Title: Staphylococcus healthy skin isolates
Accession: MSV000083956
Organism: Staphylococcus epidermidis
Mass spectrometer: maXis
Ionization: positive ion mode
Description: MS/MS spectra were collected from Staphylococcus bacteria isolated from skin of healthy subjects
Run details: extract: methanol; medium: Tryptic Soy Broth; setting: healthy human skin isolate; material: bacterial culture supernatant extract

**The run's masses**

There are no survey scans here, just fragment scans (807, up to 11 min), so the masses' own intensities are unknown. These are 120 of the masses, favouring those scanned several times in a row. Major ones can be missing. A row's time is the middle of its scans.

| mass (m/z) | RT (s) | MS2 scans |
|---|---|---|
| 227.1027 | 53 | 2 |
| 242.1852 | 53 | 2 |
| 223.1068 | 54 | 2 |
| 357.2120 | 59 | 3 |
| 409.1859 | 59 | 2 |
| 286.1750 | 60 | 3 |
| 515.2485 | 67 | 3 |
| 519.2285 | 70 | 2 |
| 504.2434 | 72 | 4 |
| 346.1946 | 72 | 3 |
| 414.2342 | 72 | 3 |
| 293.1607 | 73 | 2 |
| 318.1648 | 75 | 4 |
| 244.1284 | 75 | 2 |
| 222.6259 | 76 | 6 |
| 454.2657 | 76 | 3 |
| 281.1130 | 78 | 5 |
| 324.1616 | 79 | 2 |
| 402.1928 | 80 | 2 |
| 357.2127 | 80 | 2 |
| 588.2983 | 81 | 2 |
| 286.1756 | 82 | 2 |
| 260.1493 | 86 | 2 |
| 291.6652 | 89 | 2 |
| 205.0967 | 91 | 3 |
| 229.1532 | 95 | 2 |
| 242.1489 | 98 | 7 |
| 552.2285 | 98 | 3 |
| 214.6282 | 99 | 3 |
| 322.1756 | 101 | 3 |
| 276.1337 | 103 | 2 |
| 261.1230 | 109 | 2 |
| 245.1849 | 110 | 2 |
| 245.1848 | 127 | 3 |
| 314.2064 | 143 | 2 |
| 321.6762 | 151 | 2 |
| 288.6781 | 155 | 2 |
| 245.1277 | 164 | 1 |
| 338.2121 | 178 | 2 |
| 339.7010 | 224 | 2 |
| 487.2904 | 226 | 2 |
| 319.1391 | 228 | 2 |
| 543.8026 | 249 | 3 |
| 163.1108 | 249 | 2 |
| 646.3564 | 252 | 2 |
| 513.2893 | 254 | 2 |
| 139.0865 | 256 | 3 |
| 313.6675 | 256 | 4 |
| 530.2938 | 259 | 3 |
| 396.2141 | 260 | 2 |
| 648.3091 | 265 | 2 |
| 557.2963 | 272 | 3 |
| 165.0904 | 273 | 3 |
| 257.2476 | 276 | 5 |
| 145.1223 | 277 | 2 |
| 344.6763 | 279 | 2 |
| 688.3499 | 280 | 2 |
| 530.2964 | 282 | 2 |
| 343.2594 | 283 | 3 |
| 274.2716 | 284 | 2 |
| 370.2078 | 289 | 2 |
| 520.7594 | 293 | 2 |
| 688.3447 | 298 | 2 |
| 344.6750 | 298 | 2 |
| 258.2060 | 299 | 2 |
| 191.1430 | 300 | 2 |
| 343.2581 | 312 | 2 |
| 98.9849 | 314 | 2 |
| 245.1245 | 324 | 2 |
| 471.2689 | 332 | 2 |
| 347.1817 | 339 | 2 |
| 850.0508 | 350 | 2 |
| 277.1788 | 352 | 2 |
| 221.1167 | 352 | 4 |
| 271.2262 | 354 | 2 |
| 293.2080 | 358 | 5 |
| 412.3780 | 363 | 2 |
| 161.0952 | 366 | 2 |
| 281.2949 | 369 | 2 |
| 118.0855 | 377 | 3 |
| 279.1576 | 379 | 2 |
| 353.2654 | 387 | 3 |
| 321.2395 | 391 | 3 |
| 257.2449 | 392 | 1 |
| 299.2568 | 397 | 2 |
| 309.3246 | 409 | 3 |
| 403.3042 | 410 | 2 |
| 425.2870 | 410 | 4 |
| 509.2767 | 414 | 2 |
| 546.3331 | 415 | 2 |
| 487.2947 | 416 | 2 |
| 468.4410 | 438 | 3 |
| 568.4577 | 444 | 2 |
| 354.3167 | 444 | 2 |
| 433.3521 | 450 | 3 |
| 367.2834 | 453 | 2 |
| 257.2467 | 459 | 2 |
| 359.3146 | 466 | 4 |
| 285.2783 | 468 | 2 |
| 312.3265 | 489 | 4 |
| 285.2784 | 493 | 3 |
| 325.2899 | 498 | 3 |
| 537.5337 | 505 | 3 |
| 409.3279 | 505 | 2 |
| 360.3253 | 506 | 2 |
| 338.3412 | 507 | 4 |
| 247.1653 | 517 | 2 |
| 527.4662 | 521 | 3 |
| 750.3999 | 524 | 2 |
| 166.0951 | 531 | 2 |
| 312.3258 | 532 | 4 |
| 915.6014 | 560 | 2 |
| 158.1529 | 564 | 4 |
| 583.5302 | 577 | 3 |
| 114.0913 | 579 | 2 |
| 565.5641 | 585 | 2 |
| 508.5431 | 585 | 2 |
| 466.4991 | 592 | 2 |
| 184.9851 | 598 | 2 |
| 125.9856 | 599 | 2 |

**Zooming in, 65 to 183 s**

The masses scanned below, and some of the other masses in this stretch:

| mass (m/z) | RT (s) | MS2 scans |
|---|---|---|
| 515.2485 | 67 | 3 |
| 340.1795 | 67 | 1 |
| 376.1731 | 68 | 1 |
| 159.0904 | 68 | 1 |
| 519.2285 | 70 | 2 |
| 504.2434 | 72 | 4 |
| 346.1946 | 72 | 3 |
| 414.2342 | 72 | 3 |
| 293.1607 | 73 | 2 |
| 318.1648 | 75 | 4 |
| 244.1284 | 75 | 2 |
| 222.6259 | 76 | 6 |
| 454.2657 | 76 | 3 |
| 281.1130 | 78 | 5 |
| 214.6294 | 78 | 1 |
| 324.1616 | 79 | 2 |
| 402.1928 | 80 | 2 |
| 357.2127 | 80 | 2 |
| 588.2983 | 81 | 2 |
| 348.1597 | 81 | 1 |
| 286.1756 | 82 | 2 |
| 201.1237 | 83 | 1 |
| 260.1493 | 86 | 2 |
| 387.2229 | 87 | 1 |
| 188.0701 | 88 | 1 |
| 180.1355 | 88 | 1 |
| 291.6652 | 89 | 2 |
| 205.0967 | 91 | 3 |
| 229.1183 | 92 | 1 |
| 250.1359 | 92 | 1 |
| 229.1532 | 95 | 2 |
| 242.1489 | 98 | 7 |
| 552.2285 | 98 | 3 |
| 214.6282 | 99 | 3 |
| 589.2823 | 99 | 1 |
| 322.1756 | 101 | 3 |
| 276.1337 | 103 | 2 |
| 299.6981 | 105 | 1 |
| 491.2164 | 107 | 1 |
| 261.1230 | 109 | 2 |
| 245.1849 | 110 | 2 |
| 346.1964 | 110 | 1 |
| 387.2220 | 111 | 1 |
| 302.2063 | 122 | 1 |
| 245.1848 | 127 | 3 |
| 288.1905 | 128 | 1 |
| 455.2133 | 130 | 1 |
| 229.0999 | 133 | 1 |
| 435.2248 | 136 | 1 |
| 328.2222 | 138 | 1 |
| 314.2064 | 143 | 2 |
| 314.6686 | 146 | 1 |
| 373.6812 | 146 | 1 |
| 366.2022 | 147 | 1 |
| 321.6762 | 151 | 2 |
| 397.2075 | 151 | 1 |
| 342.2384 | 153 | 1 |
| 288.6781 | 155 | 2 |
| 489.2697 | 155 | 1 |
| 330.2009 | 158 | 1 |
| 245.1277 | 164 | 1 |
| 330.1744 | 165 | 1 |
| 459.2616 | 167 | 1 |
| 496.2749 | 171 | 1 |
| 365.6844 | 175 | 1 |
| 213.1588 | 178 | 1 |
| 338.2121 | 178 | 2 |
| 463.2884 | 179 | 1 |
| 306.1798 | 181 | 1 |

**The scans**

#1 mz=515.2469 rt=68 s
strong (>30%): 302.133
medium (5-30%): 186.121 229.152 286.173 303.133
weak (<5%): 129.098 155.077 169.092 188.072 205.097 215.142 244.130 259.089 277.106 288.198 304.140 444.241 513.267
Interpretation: C21H35N6O9+; most likely C21H34N6O9 as [M+H]+. No structure assigned. Confidence 0.91.
Possible structures for C21H34N6O9 [M+H]+ (probability):
CC(C)C(NC(=O)C(N)CC(N)=O)C(=O)N1CCCC1C(=O)NCC(=O)NC(CCC(=O)O)C(=O)O (in silico) (13%)
other (87%)

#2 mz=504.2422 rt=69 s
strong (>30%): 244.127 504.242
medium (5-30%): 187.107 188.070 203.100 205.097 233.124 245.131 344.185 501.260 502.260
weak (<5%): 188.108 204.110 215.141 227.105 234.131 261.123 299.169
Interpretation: C24H34N5O7+; most likely C24H33N5O7 as [M+H]+. No structure assigned. Confidence 0.93.
Possible structures for C24H33N5O7 [M+H]+ (probability):
NC(=O)CCC(NC(=O)C1CCCN1C(=O)C(Cc1ccc(O)cc1)NC(=O)C1CCCN1)C(=O)O (in silico) (16%)
NC(=O)CCC(NC(=O)C1CCCN1C(=O)C1CCCN1C(=O)C(N)Cc1ccc(O)cc1)C(=O)O (in silico) (3%)
other (81%)

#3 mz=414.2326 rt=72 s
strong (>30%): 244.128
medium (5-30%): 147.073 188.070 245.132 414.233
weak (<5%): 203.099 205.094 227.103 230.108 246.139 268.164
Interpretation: Fragments: 244.128 C10H18N3O4+, 227.103 C10H15N2O4+, 188.070 C11H10NO2+. C18H32N5O6+; most likely C18H31N5O6 as [M+H]+. No structure assigned. Confidence 0.98.
Possible structures for C18H31N5O6 [M+H]+ (probability):
CC(N)C(=O)NC(C(=O)N1CCCC1C(=O)NC(CCC(N)=O)C(=O)O)C(C)C (in silico) (6%)
CCC(C)C(NC(=O)CN)C(=O)N1CCCC1C(=O)NC(CCC(N)=O)C(=O)O (in silico) (6%)
CC(C)CC(NC(=O)CN)C(=O)N1CCCC1C(=O)NC(CCC(N)=O)C(=O)O (in silico) (4%)
other (84%)

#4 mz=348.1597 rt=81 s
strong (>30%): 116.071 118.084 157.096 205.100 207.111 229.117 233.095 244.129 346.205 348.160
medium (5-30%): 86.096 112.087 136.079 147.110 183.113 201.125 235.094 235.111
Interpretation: Peaks explained: 233.095 C9H17N2O3S+, 116.071 C5H10NO2+. C14H26N3O5S+; most likely C14H25N3O5S as [M+H]+. No structure assigned. Confidence 0.94.
Possible structures for C14H25N3O5S [M+H]+ (probability):
Thr-Met-Pro, CSCCC(NC(=O)C(N)C(C)O)C(=O)N1CCCC1C(=O)O (43%)
other (57%)

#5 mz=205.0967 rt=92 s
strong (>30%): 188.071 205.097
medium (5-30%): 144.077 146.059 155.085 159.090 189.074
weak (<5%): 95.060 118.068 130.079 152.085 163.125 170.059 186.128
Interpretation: Neutral losses: H3N (ammonia) to 188.071, CH2O2 (formic acid (or H2O + CO)) to 159.090. Characteristic ions: 159.090 tryptophan immonium. Tentative: Tryptophan (C11H12N2O2, [M+H]+), NC(Cc1c[nH]c2ccccc12)C(=O)O, or a close isomer. Alternative with the same formula: O=C(O)CNCc1c[nH]c2ccccc12.

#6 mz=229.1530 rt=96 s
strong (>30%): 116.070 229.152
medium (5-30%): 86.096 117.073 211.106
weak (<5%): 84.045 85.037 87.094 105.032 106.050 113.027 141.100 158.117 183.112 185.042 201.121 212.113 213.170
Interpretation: Assigned ions: 183.112 C9H15N2O2+, 116.070 C5H10NO2+, 86.096 C5H12N+. Composition C11H21N2O3+; not identified further. May be an in-source fragment. Confidence 1.00.

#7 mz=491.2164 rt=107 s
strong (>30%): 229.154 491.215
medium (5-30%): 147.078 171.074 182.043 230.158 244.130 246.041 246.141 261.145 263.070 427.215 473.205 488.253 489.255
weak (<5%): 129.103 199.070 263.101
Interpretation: Fragment formulas: 473.205 C20H33N4O7S+, 261.145 C11H21N2O5+, 229.154 C11H21N2O3+, 199.070 C8H11N2O4+, 147.078 C5H11N2O3+, 129.103 C6H13N2O+. C20H35N4O8S+; most likely C20H34N4O8S as [M+H]+. No structure assigned. Confidence 0.92.
Possible structures for C20H34N4O8S [M+H]+ (probability):
CC(C)CC(NC(=O)C1CCCN1C(=O)C(CC(=O)O)NC(=O)C(N)CCS(C)=O)C(=O)O (in silico) (6%)
CCC(C)C(NC(=O)C1CCCN1C(=O)C(CCS(C)=O)NC(=O)C(N)CC(=O)O)C(=O)O (in silico) (5%)
other (89%)

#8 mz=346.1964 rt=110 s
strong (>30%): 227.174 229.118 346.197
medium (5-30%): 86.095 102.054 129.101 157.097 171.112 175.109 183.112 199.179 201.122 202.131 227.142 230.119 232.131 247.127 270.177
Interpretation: Fragment formulas: 229.118 C10H17N2O4+, 227.174 C12H23N2O2+. C15H28N3O6+; most likely C15H27N3O6 as [M+H]+. No structure assigned. Confidence 0.97.
Possible structures for C15H27N3O6 [M+H]+ (probability):
Glu-Val-Val, CC(C)C(NC(=O)C(NC(=O)C(N)CCC(=O)O)C(C)C)C(=O)O (5%)
Asp-Ile-Val, CCC(C)C(NC(=O)C(N)CC(=O)O)C(=O)NC(C(=O)O)C(C)C (5%)
Val-Glu-Val, CC(C)C(N)C(=O)NC(CCC(=O)O)C(=O)NC(C(=O)O)C(C)C (4%)
other (86%)

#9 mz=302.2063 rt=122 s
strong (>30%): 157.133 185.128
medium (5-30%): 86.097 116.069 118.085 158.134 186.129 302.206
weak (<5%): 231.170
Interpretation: Assigned ions: 185.128 C9H17N2O2+, 157.133 C8H17N2O+, 118.085 C5H12NO2+, 116.069 C5H10NO2+, 86.097 C5H12N+. C14H28N3O4+; most likely C14H27N3O4 as [M+H]+. No structure assigned. Confidence 0.99.
Possible structures for C14H27N3O4 [M+H]+ (probability):
Ala-Ile-Val, CCC(C)C(NC(=O)C(C)N)C(=O)NC(C(=O)O)C(C)C (7%)
Ala-Leu-Val, CC(C)CC(NC(=O)C(C)N)C(=O)NC(C(=O)O)C(C)C (5%)
other (88%)

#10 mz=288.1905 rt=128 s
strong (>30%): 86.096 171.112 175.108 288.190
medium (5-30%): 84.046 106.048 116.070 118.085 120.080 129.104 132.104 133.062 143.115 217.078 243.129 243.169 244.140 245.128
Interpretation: C13H26N3O4+; most likely C13H25N3O4 as [M+H]+. No structure assigned. Confidence 0.95.
Possible structures for C13H25N3O4 [M+H]+ (probability):
Ile-Gly-Val, CCC(C)C(N)C(=O)NCC(=O)NC(C(=O)O)C(C)C (5%)
Leu-Gly-Val, CC(C)CC(N)C(=O)NCC(=O)NC(C(=O)O)C(C)C (5%)
other (90%)

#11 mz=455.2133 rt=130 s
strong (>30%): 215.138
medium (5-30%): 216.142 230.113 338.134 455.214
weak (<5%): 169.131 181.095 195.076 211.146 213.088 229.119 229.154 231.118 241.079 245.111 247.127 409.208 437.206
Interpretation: Fragments: 230.113 C9H16N3O4+, 215.138 C10H19N2O3+. C20H31N4O8+; most likely C20H30N4O8 as [M+H]+. No structure assigned. Confidence 0.91.
Possible structures (probability):
CC(C)C(NC(=O)C1CCCN1C(=O)C(CCC(=O)O)NC(=O)C1CCC(=O)N1)C(=O)O as [M+H]+ (in silico) (16%)
CC(C)C(NC(=O)C1CCCN1C(=O)C(CCC(=O)O)NC(=O)C(N)CCC(=O)O)C(=O)O as [M+H-H2O]+ (in silico) (3%)
other (81%)

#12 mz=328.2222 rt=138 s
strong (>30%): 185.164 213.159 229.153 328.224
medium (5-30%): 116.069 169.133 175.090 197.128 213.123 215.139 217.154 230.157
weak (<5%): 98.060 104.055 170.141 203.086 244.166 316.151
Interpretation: C16H30N3O4+; most likely C16H29N3O4 as [M+H]+. No structure assigned. Confidence 0.98.
Possible structures for C16H29N3O4 [M+H]+ (probability):
Val-Leu-Pro, CC(C)CC(NC(=O)C(N)C(C)C)C(=O)N1CCCC1C(=O)O (6%)
Diprotin B, CC(C)CC(NC(=O)C1CCCN1C(=O)C(N)C(C)C)C(=O)O (5%)
Ile-Val-Pro, CCC(C)C(N)C(=O)NC(C(=O)N1CCCC1C(=O)O)C(C)C (3%)
other (86%)

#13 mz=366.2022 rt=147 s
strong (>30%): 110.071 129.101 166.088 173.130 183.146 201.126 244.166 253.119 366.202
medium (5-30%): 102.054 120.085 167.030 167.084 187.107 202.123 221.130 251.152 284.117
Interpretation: [M+H]+ of C18H27N3O5; a weak lead is Leu-Ser-Phe, CC(C)CC(N)C(=O)NC(CO)C(=O)NC(Cc1ccccc1)C(=O)O or something close to it. Confidence 0.52. Class: Polypeptides. This scan alone may not settle the call.
Possible structures for C18H27N3O5 [M+H]+ (probability):
Leu-Ser-Phe, CC(C)CC(N)C(=O)NC(CO)C(=O)NC(Cc1ccccc1)C(=O)O (29%)
Ile-Ser-Phe, CCC(C)C(N)C(=O)NC(CO)C(=O)NC(Cc1ccccc1)C(=O)O (9%)
other (62%)

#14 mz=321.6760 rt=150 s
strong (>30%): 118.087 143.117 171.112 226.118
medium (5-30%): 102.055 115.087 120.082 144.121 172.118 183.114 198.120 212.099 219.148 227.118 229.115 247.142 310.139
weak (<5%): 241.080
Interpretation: By mass alone: 118.087 C5H12NO2+, 115.087 C5H11N2O+, 102.055 C4H8NO2+.

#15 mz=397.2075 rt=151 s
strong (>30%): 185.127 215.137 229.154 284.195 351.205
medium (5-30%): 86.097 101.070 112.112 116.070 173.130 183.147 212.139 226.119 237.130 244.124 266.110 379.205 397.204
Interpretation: Losses from the precursor: CH2O2 to 351.205. C18H29N4O6+; most likely C18H28N4O6 as [M+H]+. No structure assigned. This scan alone may not settle the call. Confidence 0.77.

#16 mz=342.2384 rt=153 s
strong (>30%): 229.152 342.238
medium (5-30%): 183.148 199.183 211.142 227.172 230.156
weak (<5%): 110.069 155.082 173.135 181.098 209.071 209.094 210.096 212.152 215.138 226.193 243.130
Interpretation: [M+H]+ of C17H31N3O4; probably diprotin A, CCC(C)C(N)C(=O)N1CCCC1C(=O)NC(C(=O)O)C(C)CC or a near isomer. Confidence 0.90.
Possible structures for C17H31N3O4 [M+H]+ (probability):
diprotin A, CCC(C)C(N)C(=O)N1CCCC1C(=O)NC(C(=O)O)C(C)CC (38%)
Ile-Pro-Leu, CCC(C)C(N)C(=O)N1CCCC1C(=O)NC(CC(C)C)C(=O)O (6%)
Leu-Pro-Ile, CCC(C)C(NC(=O)C1CCCN1C(=O)C(N)CC(C)C)C(=O)O (5%)
other (51%)

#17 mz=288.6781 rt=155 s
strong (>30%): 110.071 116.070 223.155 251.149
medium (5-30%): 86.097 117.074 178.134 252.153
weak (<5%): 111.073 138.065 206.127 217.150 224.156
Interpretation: By mass alone: 86.097 C5H12N+.

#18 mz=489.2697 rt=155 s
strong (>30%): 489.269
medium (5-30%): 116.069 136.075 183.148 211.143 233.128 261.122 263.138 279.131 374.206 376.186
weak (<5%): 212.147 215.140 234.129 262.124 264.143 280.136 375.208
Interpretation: [M+H]+ of C25H36N4O6; a weak lead is CC(C)CC(N)C(=O)N1CCCC1C(=O)NC(Cc1ccc(O)cc1)C(=O)N1CCCC1C(=O)O or something close to it. Confidence 0.52.
Possible structures for C25H36N4O6 [M+H]+ (probability):
CC(C)CC(N)C(=O)N1CCCC1C(=O)NC(Cc1ccc(O)cc1)C(=O)N1CCCC1C(=O)O (12%)
other (88%)

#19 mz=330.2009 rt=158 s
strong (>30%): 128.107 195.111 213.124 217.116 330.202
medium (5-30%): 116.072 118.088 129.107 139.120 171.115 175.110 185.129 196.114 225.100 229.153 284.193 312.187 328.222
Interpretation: Best ion formula, uncertain: C15H28N3O5+. Confidence 0.77.

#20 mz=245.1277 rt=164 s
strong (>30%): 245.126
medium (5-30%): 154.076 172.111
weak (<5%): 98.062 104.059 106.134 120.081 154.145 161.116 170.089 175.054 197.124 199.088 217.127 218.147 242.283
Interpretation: Losses from the precursor: C2H6O to 199.088. Fragment formulas: 172.111 C12H14N+, 120.081 C8H10N+. [M+H]+ of C14H16N2O2; a weak lead is cyclo(L-Phe-D-Pro), O=C1NC(Cc2ccccc2)C(=O)N2CCCC12 or something close to it. Confidence 0.60.
Possible structures for C14H16N2O2 [M+H]+ (probability):
cyclo(L-Phe-D-Pro), O=C1NC(Cc2ccccc2)C(=O)N2CCCC12 (39%)
3-benzyl-1-prop-2-enylpiperazine-2,5-dione, C=CCN1CC(=O)NC(Cc2ccccc2)C1=O (4%)
3-benzyl-1-cyclopropylpiperazine-2,5-dione, O=C1CN(C2CC2)C(=O)C(Cc2ccccc2)N1 (3%)
other (54%)

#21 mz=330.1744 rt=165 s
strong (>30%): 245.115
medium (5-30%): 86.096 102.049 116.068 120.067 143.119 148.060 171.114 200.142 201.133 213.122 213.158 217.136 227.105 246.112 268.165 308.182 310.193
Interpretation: Losses from the precursor: C5H7NO3 to 201.133. By mass alone: 143.119 C7H15N2O+, 86.096 C5H12N+.

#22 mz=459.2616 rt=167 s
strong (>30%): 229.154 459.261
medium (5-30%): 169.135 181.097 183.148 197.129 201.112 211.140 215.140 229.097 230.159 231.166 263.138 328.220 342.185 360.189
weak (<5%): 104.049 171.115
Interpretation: C24H35N4O5+; most likely C24H34N4O5 as [M+H]+. No structure assigned. This scan alone may not settle the call. Confidence 0.72.

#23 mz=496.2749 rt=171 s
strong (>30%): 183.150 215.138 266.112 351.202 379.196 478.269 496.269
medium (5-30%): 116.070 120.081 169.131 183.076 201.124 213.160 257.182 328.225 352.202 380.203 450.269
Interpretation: Losses from the precursor: CH2O2 to 450.269. By mass alone: 116.070 C5H10NO2+.

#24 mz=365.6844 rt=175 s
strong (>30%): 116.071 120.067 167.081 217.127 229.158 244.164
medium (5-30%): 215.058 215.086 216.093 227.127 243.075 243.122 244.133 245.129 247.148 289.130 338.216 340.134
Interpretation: By mass alone: 116.071 C5H10NO2+.

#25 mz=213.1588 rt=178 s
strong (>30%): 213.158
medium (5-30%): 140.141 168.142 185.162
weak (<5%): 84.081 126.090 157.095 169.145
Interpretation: Losses from the precursor: C4H8 to 157.095. C11H21N2O2+; most likely C11H20N2O2 as [M+H]+. No structure assigned.

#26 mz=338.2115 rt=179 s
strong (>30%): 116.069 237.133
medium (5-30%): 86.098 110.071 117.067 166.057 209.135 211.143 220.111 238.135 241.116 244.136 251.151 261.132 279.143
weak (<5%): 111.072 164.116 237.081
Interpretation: By mass alone: 116.069 C5H10NO2+, 86.098 C5H12N+.

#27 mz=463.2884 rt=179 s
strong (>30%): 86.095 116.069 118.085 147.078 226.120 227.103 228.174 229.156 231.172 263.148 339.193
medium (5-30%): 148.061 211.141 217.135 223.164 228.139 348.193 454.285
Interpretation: Best ion formula, uncertain: C22H40N4NaO5+. Another ion of the same compound would help confirm this. Confidence 0.63.

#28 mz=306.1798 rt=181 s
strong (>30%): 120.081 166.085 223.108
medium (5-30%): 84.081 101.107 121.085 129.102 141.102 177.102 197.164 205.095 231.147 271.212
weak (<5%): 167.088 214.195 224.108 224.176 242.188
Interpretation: Tentative formulas, best first: C16H24N3O3+, score 0.52. Under C16H24N3O3+: fragment formulas: 166.085 C9H12NO2+, 120.081 C8H10N+.

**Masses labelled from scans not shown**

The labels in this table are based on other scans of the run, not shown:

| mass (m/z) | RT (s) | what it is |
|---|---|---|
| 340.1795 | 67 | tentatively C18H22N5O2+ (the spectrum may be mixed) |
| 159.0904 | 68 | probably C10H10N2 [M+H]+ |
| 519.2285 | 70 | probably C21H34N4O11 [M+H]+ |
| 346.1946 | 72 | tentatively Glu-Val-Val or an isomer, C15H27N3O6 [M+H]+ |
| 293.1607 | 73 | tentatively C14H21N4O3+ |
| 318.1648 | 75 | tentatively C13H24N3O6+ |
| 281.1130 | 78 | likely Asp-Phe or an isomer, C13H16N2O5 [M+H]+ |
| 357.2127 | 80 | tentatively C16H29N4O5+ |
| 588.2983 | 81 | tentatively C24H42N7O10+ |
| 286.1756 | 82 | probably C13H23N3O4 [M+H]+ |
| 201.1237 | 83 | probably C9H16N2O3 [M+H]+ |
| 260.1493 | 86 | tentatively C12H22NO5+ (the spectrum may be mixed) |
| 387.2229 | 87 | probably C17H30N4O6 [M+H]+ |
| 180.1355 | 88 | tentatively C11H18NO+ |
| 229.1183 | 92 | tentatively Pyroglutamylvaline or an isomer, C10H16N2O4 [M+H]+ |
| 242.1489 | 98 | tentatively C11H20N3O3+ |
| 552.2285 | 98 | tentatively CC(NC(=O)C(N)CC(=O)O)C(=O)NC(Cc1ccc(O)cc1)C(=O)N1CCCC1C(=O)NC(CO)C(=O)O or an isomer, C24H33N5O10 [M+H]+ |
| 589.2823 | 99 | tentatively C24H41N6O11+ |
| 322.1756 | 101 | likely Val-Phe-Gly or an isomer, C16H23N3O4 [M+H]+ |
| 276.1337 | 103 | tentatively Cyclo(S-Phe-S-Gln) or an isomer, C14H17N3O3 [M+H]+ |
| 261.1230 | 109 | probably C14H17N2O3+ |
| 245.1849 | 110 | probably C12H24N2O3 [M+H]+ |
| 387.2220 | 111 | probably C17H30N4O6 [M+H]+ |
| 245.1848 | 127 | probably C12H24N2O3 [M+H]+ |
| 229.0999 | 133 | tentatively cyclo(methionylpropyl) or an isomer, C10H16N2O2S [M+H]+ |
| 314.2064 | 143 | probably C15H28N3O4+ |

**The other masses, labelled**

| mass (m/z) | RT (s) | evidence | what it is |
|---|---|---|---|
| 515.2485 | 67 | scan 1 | probably C21H34N6O9 [M+H]+ |
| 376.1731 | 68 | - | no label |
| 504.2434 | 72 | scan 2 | probably C24H33N5O7 [M+H]+ |
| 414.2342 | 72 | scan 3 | probably C18H31N5O6 [M+H]+ |
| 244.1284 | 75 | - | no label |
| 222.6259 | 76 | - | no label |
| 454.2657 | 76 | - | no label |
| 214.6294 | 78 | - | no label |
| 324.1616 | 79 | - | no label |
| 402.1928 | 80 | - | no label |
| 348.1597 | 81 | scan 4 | probably C14H25N3O5S [M+H]+ |
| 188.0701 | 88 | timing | probably [M+H-NH3]+ of the molecule that gives 205.0967 (tentatively Tryptophan or an isomer) |
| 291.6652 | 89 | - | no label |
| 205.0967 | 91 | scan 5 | tentatively Tryptophan or an isomer, C11H12N2O2 [M+H]+ |
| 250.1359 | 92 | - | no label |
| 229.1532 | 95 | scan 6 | C11H21N2O3+ |
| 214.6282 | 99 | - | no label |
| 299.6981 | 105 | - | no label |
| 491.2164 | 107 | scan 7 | probably C20H34N4O8S [M+H]+ |
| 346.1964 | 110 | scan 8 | probably C15H27N3O6 [M+H]+ |
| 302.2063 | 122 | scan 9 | probably C14H27N3O4 [M+H]+ |
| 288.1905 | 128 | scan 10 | probably C13H25N3O4 [M+H]+ |
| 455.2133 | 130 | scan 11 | probably C20H30N4O8 [M+H]+ |
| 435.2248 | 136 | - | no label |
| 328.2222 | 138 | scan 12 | probably C16H29N3O4 [M+H]+ |
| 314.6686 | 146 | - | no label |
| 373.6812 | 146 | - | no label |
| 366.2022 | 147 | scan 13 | tentatively Leu-Ser-Phe or an isomer, C18H27N3O5 [M+H]+ |
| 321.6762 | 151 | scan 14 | no label |
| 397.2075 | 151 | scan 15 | probably C18H28N4O6 [M+H]+ |
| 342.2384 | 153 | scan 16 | likely diprotin A or an isomer, C17H31N3O4 [M+H]+ |
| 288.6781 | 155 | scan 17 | no label |
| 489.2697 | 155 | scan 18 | tentatively CC(C)CC(N)C(=O)N1CCCC1C(=O)NC(Cc1ccc(O)cc1)C(=O)N1CCCC1C(=O)O or an isomer, C25H36N4O6 [M+H]+ |
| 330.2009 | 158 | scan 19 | tentatively C15H28N3O5+ |
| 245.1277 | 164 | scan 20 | tentatively cyclo(L-Phe-D-Pro) or an isomer, C14H16N2O2 [M+H]+ |
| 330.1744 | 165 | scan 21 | no label |
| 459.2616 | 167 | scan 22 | probably C24H34N4O5 [M+H]+ |
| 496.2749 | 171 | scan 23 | no label |
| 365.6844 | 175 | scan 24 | no label |
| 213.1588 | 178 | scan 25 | probably C11H20N2O2 [M+H]+ |
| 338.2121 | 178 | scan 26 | no label |
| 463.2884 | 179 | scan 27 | tentatively C22H40N4NaO5+ |
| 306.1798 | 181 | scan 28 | no label |

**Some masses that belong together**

- At 91 s, 2 masses probably come from one molecule, tentatively Tryptophan or an isomer (C11H12N2O2): 205.0967 [M+H]+ and 188.0701 [M+H-NH3]+.